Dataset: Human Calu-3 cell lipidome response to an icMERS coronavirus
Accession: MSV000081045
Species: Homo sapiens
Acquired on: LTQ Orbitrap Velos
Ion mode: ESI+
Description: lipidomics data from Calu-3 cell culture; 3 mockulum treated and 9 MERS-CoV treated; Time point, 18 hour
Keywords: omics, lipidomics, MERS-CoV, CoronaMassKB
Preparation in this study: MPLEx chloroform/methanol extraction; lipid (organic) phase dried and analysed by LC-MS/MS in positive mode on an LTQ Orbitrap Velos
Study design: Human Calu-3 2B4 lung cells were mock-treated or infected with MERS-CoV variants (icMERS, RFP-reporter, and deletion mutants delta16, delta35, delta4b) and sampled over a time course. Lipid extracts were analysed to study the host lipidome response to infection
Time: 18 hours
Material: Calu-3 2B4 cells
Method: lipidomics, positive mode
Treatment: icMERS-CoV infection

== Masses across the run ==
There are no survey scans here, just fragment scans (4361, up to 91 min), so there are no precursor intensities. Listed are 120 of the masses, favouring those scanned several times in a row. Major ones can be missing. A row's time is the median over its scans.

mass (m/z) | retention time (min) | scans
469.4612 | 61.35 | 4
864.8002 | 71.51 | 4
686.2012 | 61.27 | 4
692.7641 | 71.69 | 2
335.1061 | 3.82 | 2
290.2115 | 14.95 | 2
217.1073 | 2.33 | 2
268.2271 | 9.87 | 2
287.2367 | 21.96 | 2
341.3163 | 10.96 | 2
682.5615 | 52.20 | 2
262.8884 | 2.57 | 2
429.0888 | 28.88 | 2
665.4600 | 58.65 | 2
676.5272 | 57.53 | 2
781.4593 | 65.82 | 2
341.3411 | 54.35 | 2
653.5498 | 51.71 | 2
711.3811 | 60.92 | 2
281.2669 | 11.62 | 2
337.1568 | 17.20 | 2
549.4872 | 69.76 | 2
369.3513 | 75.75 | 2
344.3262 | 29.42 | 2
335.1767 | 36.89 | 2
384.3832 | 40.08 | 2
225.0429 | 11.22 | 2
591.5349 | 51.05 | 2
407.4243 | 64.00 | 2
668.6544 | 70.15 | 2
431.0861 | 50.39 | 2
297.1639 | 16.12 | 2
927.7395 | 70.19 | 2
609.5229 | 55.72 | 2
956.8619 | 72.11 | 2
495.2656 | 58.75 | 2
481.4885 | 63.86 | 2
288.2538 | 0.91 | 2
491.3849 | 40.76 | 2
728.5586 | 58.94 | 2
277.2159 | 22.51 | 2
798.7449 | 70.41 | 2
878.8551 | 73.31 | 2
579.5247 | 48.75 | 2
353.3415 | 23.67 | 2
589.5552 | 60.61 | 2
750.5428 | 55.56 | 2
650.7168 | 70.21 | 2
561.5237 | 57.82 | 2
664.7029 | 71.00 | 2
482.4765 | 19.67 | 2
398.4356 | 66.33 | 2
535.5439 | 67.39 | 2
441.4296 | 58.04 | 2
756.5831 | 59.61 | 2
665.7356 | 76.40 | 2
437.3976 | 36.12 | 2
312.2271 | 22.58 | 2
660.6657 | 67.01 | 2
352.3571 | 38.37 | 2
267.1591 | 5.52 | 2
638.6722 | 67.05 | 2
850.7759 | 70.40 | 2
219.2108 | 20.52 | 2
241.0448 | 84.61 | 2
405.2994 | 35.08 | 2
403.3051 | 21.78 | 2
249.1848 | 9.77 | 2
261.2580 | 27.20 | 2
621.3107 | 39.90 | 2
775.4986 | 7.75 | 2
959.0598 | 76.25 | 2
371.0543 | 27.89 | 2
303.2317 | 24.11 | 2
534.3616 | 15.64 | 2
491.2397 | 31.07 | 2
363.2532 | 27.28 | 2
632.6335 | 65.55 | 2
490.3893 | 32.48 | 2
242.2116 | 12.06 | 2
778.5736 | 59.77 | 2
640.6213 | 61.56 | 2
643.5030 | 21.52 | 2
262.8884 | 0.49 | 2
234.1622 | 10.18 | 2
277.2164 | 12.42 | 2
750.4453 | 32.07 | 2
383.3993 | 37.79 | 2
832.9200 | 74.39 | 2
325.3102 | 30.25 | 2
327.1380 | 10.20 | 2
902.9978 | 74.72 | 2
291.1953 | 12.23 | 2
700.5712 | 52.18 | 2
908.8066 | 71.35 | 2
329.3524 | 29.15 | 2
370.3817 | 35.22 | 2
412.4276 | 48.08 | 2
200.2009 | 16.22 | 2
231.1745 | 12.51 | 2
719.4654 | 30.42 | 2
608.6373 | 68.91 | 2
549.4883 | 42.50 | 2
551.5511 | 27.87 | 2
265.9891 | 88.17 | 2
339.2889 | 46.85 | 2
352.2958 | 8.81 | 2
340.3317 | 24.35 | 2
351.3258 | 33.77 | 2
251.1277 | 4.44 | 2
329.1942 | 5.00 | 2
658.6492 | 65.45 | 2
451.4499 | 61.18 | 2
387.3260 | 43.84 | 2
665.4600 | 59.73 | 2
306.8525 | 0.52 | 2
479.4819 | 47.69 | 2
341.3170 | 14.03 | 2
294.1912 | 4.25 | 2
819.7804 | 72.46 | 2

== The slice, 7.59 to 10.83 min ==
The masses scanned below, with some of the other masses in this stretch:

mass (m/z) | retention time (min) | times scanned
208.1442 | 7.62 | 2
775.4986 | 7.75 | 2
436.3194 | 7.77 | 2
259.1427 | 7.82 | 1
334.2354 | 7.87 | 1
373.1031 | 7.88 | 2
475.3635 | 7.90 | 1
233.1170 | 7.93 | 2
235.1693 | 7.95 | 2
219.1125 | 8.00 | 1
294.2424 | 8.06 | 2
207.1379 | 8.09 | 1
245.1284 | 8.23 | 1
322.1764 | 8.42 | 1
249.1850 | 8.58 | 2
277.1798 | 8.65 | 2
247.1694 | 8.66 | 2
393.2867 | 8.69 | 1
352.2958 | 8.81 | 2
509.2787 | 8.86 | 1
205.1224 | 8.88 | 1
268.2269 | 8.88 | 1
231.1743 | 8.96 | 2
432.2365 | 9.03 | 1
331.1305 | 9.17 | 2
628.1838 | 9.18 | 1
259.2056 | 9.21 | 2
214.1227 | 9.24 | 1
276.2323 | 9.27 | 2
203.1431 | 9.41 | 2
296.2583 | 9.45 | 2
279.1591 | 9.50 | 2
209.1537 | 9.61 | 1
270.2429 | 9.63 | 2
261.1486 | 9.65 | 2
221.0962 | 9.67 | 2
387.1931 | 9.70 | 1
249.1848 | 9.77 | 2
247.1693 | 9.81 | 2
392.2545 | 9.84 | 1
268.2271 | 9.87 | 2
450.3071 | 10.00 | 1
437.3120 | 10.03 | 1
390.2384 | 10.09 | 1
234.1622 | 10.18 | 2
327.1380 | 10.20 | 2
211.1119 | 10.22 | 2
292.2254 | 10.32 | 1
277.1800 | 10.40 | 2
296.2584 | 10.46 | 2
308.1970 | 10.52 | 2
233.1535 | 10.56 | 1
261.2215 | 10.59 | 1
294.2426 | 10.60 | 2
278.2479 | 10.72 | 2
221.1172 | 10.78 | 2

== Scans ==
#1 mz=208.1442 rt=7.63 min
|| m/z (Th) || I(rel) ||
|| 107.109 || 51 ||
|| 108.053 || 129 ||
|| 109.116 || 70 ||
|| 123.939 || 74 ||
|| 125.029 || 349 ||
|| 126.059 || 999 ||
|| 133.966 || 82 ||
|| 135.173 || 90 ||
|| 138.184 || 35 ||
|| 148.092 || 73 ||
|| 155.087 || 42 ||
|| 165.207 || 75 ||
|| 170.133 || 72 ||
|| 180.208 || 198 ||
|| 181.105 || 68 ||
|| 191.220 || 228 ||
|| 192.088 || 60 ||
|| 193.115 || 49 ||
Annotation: Ion formula probably C11H18N3O+. A better scan would help confirm this. Much of the strong signal is not assigned to this ion.

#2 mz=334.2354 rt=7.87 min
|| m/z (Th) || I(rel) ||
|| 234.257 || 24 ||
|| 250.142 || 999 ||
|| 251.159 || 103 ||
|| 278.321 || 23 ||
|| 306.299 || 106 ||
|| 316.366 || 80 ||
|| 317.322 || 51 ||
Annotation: The ion is C18H33NNaO3+. This ion alone may not settle the call. Confidence 0.98.
Peaks:
- m/z 250.142 C12H21NNaO3+

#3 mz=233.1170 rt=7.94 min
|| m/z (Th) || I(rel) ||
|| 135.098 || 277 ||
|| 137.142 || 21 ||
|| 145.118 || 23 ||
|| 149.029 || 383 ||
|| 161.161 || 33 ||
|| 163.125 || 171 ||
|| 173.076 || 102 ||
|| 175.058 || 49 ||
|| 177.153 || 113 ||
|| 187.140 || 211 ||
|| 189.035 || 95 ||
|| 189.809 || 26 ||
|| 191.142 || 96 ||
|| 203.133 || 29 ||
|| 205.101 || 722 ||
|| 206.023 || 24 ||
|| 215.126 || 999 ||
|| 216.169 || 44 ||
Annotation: The ion is C14H17O3+. A better scan would help confirm this. Much of the strong signal is not assigned to this ion.

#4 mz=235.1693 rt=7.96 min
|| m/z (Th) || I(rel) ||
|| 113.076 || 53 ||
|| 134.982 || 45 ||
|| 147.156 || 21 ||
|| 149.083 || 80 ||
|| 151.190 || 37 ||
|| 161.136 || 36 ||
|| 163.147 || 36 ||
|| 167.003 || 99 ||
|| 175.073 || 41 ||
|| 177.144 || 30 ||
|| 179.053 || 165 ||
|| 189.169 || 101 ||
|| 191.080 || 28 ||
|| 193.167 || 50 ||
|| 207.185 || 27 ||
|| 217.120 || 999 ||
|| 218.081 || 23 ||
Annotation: The ion is C15H23O2+. A better scan would help confirm this. Much of the strong signal is not assigned to this ion.

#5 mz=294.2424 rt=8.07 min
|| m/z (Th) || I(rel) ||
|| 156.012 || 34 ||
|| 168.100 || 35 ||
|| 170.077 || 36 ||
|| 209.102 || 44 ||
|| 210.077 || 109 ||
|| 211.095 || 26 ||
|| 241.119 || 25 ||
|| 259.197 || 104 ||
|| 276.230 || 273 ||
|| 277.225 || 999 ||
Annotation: Ion formula probably C18H32NO2+. This ion alone may not settle the call. Much of the strong signal is not assigned to this ion.

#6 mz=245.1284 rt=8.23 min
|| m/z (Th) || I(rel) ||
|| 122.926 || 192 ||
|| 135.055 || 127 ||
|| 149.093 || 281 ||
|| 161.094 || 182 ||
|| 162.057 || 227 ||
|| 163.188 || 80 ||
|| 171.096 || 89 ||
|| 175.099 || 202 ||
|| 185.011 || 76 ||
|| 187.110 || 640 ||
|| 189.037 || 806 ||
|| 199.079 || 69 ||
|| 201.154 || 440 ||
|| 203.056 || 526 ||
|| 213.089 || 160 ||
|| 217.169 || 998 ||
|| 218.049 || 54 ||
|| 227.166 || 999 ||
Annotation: Ion formula probably C14H17N2O2+. Much of the strong signal is not assigned to this ion.

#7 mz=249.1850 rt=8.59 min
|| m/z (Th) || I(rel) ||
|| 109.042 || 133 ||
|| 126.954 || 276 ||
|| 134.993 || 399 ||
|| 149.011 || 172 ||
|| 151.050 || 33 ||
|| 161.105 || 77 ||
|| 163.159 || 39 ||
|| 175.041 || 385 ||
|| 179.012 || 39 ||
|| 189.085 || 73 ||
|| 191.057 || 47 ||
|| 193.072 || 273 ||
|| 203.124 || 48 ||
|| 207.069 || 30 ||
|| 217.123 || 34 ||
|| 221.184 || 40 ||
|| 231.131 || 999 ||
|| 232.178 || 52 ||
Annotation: The ion is C16H25O2+. A better scan would help confirm this. Much of the strong signal is not assigned to this ion.

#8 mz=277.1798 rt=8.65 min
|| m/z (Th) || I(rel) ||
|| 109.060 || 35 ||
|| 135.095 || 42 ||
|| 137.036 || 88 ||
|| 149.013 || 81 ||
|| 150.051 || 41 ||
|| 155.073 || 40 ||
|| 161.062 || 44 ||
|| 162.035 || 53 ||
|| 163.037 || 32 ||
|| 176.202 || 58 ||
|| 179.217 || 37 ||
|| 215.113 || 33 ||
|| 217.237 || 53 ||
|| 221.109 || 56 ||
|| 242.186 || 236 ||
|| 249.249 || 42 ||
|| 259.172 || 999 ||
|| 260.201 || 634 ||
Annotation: Ion formula probably C17H25O3+. A better scan would help confirm this.

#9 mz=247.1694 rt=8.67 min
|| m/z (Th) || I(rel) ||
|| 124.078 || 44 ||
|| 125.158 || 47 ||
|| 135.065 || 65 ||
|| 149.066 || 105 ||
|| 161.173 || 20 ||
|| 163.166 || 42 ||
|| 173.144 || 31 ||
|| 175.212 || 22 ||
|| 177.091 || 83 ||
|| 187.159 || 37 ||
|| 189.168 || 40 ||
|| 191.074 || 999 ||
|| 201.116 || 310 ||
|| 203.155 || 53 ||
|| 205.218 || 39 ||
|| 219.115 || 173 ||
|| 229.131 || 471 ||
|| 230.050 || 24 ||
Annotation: The ion is C16H23O2+. A better scan would help confirm this. Much of the strong signal is not assigned to this ion.

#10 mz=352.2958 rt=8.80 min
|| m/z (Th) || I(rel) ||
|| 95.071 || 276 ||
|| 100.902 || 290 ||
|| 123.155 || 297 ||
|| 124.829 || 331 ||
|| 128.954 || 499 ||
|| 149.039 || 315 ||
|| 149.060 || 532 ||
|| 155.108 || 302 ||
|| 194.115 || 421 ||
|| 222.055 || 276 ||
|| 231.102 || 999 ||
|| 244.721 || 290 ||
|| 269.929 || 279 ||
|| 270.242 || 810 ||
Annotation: Ion formula probably C20H38N3O2+. A better scan would help confirm this.

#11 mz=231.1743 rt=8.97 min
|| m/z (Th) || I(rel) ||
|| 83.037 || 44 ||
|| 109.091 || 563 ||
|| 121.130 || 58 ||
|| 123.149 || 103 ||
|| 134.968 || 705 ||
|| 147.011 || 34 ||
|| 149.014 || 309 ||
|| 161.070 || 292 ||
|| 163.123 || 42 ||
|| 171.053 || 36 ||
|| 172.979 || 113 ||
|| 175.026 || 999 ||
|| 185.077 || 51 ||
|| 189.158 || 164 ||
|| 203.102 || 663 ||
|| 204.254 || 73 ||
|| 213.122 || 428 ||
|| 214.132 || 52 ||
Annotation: The ion is C16H23O+. A better scan would help confirm this. Much of the strong signal is not assigned to this ion.

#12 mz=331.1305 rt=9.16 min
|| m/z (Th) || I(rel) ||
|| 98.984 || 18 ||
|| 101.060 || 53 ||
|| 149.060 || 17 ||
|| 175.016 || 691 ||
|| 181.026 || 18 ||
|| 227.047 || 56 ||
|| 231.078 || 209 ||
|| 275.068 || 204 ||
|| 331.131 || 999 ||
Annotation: Ion formula probably C15H24O6P+. Confidence 0.50.
Ranked candidates for C15H23O6P [M+H]+:
- CCCCOP(=O)(OCC1(CO)COC1)Oc1ccccc1 (in silico), p=15%
- something else, p=85%
Peaks:
- m/z 101.060 C5H9O2+
- m/z 175.016 C6H8O4P+
- m/z 227.047 C10H12O4P+
- m/z 231.078 C10H16O4P+
- m/z 275.068 C11H16O6P+
- m/z 331.131 C15H24O6P+ precursor

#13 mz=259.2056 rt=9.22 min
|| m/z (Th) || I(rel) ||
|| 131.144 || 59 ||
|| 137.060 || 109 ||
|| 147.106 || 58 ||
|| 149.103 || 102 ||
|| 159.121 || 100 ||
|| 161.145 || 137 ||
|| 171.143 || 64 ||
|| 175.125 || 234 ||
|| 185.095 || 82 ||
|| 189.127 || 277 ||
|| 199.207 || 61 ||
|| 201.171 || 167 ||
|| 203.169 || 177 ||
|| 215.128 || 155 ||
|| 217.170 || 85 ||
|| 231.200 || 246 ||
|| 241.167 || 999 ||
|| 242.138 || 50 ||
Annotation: Ion formula probably C18H27O+. Much of the strong signal is not assigned to this ion.

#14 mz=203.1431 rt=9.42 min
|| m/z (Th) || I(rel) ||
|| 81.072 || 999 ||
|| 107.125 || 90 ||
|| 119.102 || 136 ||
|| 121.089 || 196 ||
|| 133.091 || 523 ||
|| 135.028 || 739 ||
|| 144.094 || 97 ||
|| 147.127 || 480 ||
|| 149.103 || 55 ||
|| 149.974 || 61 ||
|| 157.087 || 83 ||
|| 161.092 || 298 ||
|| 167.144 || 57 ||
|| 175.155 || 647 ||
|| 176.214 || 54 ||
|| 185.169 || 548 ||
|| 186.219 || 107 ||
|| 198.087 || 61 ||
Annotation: The ion is C14H19O+. A better scan would help confirm this. Much of the strong signal is not assigned to this ion.

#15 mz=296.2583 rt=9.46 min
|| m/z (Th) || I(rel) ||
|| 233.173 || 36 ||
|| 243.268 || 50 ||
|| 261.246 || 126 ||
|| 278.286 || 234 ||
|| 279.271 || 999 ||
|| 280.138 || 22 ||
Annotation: Ion formula probably C18H34NO2+. Much of the strong signal is not assigned to this ion.

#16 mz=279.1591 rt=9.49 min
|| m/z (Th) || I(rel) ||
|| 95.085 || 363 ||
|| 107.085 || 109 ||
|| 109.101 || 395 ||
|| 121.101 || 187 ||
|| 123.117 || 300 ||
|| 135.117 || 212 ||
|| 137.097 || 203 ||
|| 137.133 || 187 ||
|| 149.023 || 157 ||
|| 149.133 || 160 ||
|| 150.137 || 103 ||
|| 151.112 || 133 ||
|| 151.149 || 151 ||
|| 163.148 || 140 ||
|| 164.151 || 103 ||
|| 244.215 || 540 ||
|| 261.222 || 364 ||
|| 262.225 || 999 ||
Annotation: Likely formula C16H22O4 ([M+H]+, ion C16H23O4+). Confidence 0.81. Likely class: Benzene and substituted derivatives.
Ranked candidates for C16H22O4 [M+H]+:
- Dibutyl phthalate, CCCCOC(=O)c1ccccc1C(=O)OCCCC, p=14%
- Diisobutyl phthalate, CC(C)COC(=O)c1ccccc1C(=O)OCC(C)C, p=11%
- MEHP, CCCCC(CC)COC(=O)c1ccccc1C(=O)O, p=4%
- Octyl hydrogen phthalate, CCCCCCCCOC(=O)c1ccccc1C(=O)O, p=3%
- something else, p=68%
Peaks:
- m/z 95.085 C7H11+
- m/z 107.085 C8H11+
- m/z 109.101 C8H13+
- m/z 121.101 C9H13+
- m/z 123.117 C9H15+
- m/z 135.117 C10H15+
- m/z 137.097 C9H13O+
- m/z 137.133 C10H17+
- m/z 149.023 C8H5O3+
- m/z 149.133 C11H17+
- m/z 151.112 C10H15O+
- m/z 151.149 C11H19+
- m/z 163.148 C12H19+

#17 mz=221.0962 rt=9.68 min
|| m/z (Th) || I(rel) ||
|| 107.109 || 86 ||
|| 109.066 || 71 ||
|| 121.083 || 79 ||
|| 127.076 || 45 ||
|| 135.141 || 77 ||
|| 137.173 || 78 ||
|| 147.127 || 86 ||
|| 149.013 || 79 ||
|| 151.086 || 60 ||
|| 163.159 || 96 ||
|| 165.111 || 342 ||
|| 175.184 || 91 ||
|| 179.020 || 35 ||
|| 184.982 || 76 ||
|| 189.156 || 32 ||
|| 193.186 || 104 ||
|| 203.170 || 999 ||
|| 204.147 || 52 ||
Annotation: The ion is C16H13O+. A better scan would help confirm this. Much of the strong signal is not assigned to this ion.

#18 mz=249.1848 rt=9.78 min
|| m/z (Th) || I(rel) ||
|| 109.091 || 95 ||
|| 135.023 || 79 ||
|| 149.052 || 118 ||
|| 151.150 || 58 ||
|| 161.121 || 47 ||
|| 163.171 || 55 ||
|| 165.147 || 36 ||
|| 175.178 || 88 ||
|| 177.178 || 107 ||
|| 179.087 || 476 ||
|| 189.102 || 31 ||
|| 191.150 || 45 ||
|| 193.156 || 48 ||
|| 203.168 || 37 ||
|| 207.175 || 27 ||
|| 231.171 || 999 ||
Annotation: The ion is C16H25O2+. A better scan would help confirm this.

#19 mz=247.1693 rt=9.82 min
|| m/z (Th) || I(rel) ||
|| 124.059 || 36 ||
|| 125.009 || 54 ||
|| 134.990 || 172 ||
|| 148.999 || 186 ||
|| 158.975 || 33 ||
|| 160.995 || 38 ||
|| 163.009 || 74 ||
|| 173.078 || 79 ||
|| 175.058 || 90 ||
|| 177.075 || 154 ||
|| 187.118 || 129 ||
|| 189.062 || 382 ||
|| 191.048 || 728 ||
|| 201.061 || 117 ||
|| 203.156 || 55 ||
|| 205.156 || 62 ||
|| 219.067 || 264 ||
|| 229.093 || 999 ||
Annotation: The ion is C16H23O2+. A better scan would help confirm this. Much of the strong signal is not assigned to this ion.

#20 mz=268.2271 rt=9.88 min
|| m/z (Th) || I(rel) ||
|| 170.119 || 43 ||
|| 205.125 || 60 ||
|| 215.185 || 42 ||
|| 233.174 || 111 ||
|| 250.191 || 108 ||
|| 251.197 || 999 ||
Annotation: Ion formula probably C16H30NO2+.

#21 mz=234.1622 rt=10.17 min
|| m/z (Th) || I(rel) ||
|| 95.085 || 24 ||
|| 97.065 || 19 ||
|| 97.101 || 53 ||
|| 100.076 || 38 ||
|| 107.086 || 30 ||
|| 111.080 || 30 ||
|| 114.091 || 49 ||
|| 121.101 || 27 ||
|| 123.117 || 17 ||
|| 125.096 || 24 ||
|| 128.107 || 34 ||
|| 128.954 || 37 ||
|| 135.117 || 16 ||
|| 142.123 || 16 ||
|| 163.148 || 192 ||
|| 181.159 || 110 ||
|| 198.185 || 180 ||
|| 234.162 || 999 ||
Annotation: Ion formula probably C12H25ClNO+. A better scan would help confirm this. Confidence 0.76.
Peaks:
- m/z 95.085 C7H11+
- m/z 97.065 C6H9O+
- m/z 97.101 C7H13+
- m/z 100.076 C5H10NO+
- m/z 107.086 C8H11+
- m/z 111.080 C7H11O+
- m/z 114.091 C6H12NO+
- m/z 121.101 C9H13+
- m/z 123.117 C9H15+
- m/z 125.096 C8H13O+
- m/z 128.107 C7H14NO+
- m/z 142.123 C8H16NO+
- m/z 198.185 C12H24NO+
- m/z 234.162 C12H25ClNO+ precursor

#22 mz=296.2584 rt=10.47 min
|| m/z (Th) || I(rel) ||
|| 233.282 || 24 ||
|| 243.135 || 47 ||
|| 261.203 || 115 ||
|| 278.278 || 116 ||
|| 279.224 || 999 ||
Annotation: Ion formula probably C18H34NO2+. Much of the strong signal is not assigned to this ion.

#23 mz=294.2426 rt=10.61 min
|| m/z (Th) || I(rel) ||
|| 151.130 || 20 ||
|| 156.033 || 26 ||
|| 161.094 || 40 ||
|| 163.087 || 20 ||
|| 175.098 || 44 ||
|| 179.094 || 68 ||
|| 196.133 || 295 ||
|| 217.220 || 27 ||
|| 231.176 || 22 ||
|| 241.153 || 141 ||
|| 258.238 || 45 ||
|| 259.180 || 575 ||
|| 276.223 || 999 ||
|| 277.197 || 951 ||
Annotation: Ion formula probably C18H32NO2+. Much of the strong signal is not assigned to this ion.

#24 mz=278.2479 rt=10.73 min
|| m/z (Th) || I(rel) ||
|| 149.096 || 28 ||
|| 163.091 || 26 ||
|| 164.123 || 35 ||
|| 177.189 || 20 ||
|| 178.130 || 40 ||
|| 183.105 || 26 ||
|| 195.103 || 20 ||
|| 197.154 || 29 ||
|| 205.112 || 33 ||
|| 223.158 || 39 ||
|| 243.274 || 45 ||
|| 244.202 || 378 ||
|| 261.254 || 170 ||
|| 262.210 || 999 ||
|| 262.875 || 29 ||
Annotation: The ion is C18H32NO+. A better scan would help confirm this. Much of the strong signal is not assigned to this ion.

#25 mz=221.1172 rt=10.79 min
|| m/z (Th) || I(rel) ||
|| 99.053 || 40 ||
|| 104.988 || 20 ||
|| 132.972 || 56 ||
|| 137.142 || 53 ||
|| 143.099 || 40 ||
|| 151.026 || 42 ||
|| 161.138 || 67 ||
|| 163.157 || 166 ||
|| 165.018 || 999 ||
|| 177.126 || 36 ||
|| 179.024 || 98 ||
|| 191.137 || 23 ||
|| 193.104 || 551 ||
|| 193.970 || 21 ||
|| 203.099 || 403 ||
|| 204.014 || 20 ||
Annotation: The ion is C13H17O3+. A better scan would help confirm this. Much of the strong signal is not assigned to this ion.

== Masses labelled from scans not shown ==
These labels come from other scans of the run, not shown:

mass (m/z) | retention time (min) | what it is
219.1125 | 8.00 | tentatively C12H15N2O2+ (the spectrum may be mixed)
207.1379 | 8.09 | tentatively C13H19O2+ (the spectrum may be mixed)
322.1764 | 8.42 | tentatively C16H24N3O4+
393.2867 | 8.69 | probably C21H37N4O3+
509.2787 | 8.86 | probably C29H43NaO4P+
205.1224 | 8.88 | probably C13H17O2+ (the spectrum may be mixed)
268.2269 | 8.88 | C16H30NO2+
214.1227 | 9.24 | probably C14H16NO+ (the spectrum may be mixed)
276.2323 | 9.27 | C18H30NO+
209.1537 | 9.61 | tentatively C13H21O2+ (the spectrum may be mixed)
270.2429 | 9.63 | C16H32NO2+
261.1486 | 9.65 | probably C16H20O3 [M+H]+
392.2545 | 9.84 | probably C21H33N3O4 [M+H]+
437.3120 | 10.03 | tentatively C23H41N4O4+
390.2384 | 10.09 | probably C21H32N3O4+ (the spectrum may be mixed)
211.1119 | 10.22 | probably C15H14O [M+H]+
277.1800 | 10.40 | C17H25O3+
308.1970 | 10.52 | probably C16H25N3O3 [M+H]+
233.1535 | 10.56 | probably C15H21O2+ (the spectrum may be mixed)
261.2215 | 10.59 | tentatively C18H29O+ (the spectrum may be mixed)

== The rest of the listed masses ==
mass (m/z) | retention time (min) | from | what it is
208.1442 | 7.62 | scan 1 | tentatively C11H18N3O+ (the spectrum may be mixed)
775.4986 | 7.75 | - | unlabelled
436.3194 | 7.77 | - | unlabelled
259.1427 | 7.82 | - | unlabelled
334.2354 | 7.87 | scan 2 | probably C18H33NNaO3+
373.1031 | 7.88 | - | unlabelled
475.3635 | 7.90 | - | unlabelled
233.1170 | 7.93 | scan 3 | probably C14H17O3+ (the spectrum may be mixed)
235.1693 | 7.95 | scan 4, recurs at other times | probably C15H23O2+ (the spectrum may be mixed) (perhaps background, or a peak's tail)
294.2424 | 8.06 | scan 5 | tentatively C18H32NO2+ (the spectrum may be mixed)
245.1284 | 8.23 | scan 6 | tentatively C14H17N2O2+ (the spectrum may be mixed)
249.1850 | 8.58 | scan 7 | probably C16H25O2+ (the spectrum may be mixed)
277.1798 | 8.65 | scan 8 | tentatively C17H25O3+
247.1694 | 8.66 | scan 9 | probably C16H23O2+ (the spectrum may be mixed)
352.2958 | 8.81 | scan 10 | tentatively C20H38N3O2+
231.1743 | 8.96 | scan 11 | probably C16H23O+ (the spectrum may be mixed)
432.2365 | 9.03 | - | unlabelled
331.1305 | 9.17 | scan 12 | tentatively C15H24O6P+
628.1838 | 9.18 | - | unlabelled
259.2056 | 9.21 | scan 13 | tentatively C18H27O+ (the spectrum may be mixed)
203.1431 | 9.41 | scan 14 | probably C14H19O+ (the spectrum may be mixed)
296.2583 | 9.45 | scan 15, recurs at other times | tentatively C18H34NO2+ (the spectrum may be mixed) (perhaps background, or a peak's tail)
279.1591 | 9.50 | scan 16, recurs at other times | probably C16H22O4 [M+H]+ (perhaps background, or a peak's tail)
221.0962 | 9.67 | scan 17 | probably C16H13O+ (the spectrum may be mixed)
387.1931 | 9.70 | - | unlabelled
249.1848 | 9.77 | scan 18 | probably C16H25O2+
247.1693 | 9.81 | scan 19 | probably C16H23O2+ (the spectrum may be mixed)
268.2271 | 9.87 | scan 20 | tentatively C16H30NO2+
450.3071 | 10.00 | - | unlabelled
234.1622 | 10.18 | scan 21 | tentatively C12H25ClNO+
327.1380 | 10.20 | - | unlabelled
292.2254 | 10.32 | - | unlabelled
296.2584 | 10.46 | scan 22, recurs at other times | tentatively C18H34NO2+ (the spectrum may be mixed) (perhaps background, or a peak's tail)
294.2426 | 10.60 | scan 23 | tentatively C18H32NO2+ (the spectrum may be mixed)
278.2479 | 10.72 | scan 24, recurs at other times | probably C18H32NO+ (the spectrum may be mixed) (perhaps background, or a peak's tail)
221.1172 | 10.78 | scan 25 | probably C13H17O3+ (the spectrum may be mixed)